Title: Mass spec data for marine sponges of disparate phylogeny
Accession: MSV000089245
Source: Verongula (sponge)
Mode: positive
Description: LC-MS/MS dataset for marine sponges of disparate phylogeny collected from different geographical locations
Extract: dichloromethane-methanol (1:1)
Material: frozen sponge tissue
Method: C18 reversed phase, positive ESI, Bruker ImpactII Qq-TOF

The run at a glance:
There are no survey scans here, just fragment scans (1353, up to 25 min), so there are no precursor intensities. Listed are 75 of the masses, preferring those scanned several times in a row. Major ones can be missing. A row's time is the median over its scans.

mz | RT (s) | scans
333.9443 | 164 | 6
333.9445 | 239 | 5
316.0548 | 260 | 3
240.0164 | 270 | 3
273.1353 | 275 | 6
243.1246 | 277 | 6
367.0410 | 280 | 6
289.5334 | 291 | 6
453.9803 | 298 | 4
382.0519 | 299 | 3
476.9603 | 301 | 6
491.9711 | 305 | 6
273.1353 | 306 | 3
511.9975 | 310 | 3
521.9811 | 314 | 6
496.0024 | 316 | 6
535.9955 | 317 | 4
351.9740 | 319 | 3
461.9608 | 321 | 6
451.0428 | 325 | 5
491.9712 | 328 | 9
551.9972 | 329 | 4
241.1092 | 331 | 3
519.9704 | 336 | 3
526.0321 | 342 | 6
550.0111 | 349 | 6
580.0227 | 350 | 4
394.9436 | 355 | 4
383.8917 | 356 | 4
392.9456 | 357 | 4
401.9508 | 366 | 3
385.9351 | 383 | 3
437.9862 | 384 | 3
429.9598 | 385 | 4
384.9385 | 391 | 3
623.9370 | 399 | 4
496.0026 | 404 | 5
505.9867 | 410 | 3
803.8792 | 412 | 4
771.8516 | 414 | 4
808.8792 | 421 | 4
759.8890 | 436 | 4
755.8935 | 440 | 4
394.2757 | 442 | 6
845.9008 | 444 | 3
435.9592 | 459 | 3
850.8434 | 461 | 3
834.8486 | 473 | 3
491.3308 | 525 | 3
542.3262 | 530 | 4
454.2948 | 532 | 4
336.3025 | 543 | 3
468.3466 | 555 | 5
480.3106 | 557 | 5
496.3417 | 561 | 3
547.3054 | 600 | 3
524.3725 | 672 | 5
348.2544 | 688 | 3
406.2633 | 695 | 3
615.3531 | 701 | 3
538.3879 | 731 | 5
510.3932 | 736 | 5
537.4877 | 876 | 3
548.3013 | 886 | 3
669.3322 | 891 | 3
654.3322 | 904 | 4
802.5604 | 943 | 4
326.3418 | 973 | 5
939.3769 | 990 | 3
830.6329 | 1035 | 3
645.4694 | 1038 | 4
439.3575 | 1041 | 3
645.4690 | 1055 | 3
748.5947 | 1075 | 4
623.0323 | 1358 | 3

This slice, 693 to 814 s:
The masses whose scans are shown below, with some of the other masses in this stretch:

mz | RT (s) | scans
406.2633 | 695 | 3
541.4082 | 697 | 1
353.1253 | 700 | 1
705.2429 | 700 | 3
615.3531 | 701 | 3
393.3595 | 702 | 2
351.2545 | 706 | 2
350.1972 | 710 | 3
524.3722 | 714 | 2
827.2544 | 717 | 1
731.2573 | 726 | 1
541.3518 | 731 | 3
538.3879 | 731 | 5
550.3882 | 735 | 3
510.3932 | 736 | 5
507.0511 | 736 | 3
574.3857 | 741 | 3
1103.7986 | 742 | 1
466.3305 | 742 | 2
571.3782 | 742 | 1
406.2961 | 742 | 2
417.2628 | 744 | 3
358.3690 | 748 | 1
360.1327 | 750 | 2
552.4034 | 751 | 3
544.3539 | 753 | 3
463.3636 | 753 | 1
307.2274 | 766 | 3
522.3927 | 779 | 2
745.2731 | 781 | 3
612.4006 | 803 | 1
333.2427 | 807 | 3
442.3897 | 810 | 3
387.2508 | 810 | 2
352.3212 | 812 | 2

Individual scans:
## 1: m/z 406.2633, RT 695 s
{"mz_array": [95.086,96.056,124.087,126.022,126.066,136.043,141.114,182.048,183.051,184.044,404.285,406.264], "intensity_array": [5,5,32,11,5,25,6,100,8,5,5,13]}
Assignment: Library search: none. Tentative formulas, best first: C20H40NO5S+, score 0.37.

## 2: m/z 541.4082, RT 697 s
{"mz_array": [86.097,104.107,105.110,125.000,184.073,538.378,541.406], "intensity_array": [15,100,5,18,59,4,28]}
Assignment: C27H59NO7P+; most likely C27H58NO7P as [M+H]+. No structure assigned. What was isolated is the M+1 isotope of that ion. Estimated probability 0.90.

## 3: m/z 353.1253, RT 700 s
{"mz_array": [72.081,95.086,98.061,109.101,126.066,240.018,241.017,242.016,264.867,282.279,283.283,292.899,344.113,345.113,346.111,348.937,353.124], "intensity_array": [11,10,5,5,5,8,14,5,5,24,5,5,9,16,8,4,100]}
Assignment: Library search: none. Formula: undetermined. Small ions: 109.101 C8H13+, 95.086 C7H11+, 72.081 C4H10N+.

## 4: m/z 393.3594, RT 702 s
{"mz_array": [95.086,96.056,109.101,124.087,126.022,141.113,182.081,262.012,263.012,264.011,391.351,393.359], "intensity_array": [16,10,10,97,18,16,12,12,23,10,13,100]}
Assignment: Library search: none. Tentative formulas, best first: C23H45N4O+, score 0.08. Small ions: 109.101 C8H13+.

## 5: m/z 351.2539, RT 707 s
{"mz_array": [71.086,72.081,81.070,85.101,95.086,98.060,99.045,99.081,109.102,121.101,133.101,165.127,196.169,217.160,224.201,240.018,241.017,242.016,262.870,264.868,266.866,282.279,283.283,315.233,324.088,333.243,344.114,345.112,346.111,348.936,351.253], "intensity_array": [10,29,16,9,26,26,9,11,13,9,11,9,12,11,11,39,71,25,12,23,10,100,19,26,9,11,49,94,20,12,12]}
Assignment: C21H35O4+; most likely C21H34O4 as [M+H]+. No structure assigned. Much of the strong signal is not assigned to this ion.

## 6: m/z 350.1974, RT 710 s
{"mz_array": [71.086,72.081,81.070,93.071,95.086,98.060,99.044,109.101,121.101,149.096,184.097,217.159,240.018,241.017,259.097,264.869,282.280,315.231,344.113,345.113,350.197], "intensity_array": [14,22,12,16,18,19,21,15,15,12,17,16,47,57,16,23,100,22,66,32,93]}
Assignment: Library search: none. Formula: undetermined. Small ions: 95.086 C7H11+, 93.071 C7H9+, 81.070 C6H9+, 72.081 C4H10N+, 71.086 C5H11+.

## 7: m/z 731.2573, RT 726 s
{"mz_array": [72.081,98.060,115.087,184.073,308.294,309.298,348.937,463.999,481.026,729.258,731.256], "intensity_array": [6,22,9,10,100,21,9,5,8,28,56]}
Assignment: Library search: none. Formula: undetermined. Small ions: 115.087 C5H11N2O+, 72.081 C4H10N+.

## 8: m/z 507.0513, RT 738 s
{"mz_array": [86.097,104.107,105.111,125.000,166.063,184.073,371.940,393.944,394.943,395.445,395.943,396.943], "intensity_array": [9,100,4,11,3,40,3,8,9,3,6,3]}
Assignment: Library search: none. Formula: undetermined. Small ions: 104.107 C5H14NO+, 86.097 C5H12N+.

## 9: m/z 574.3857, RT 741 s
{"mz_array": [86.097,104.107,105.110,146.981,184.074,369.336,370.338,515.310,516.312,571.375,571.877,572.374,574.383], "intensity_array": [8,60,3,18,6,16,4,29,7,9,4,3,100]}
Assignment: Likely the lipid PC O-20:0 (C28H58NO7P, [M+Na]+). This ion alone may not settle the call. Estimated probability 0.78.
Peak assignments: 574.383 C28H58NNaO7P+ precursor | 515.310 C25H49NaO7P+ (loss of C3H9N) | 369.336 C23H45O3+ | 146.981 C2H5NaO4P+ | 104.107 C5H14NO+ | 86.097 C5H12N+

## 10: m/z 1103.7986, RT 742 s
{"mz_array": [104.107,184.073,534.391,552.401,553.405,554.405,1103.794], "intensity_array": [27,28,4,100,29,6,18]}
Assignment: Appears at about the same time as scan 9, and the two masses fit one molecule, C28H58NO7P, as [M+Na]+ there and [2M+H]+ here. That would make the ion C56H117N2O14P2+.

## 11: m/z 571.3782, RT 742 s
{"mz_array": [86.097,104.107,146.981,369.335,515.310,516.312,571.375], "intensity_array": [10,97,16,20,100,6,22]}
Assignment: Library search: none. Formula: undetermined. Small ions: 104.107 C5H14NO+, 86.097 C5H12N+.

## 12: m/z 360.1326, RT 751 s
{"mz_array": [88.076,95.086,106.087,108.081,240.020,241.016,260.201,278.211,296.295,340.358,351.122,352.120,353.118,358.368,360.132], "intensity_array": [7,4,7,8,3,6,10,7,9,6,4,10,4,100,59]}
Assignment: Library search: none. Formula: undetermined. Small ions: 108.081 C7H10N+, 106.087 C4H12NO2+, 88.076 C4H10NO+.

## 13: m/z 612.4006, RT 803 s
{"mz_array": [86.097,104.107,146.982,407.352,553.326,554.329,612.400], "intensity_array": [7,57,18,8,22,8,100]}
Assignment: Ion formula probably C31H60NNaO7P+.
Peak assignments: 612.400 C31H60NNaO7P+ precursor | 553.326 C28H51NaO7P+ (loss of C3H9N) | 146.982 C2H5NaO4P+ | 104.107 C5H14NO+ | 86.097 C5H12N+

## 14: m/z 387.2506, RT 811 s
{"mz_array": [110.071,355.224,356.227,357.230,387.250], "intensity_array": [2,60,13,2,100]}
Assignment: Ion formula probably C22H36NaO4+. Estimated probability 0.69.
Peak assignments: 387.250 C22H36NaO4+ precursor | 355.224 C21H32NaO3+ (loss of CH4O)

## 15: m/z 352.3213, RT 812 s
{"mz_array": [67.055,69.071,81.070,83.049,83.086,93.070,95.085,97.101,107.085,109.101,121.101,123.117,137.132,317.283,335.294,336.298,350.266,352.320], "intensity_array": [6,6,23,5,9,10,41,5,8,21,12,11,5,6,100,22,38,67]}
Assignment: Tentatively the lipid FA 22:3 (C22H38O2, [M+NH4]+). Estimated probability 0.51.
Peak assignments: 352.320 C22H42NO2+ precursor | 335.294 C22H39O2+ (loss of NH3) | 317.283 C22H37O+ (loss of H2O + NH3) | 137.132 C10H17+ | 123.117 C9H15+ | 121.101 C9H13+ | 109.101 C8H13+ | 107.085 C8H11+ | 97.101 C7H13+ | 95.085 C7H11+ | 93.070 C7H9+ | 83.086 C6H11+ | 83.049 C5H7O+ | 81.070 C6H9+ | 69.071 C5H9+ | 67.055 C5H7+

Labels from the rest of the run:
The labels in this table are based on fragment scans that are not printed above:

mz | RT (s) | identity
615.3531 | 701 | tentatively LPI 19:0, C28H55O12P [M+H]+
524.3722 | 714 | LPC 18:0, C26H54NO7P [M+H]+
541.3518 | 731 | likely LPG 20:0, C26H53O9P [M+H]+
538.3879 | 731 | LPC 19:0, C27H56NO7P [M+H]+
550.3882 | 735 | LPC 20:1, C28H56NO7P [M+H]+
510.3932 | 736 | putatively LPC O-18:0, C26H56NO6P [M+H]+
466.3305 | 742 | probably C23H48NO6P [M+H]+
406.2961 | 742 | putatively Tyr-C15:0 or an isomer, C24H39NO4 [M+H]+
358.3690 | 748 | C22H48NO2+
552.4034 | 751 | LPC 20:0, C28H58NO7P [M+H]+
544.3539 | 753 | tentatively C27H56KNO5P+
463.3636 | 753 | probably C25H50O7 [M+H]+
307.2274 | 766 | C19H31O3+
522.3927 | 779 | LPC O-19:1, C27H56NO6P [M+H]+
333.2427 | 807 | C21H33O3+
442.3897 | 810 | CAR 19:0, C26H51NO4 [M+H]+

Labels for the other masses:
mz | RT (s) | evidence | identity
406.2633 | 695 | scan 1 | unknown
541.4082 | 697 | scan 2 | perhaps an isotope peak of C27H59NO7P+
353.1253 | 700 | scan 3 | unknown
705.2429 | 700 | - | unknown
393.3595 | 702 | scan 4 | unknown
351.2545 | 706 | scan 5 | probably C21H34O4 [M+H]+ (the spectrum may be mixed)
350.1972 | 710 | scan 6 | unknown
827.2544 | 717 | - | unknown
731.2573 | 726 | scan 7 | unknown
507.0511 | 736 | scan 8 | unknown
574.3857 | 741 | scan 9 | likely PC O-20:0, C28H58NO7P [M+Na]+
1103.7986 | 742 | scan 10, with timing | probably [2M+H]+ of the molecule that gives 574.3857 (likely PC O-20:0)
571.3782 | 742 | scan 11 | unknown
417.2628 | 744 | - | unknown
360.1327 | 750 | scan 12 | unknown
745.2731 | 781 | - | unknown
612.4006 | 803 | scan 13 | tentatively C31H60NNaO7P+
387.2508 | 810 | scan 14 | tentatively C22H36NaO4+
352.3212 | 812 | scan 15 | tentatively FA 22:3, C22H38O2 [M+NH4]+

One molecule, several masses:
- At 741 s, 2 masses probably come from one molecule, likely PC O-20:0 (C28H58NO7P): 574.3857 [M+Na]+ and 1103.7986 [2M+H]+.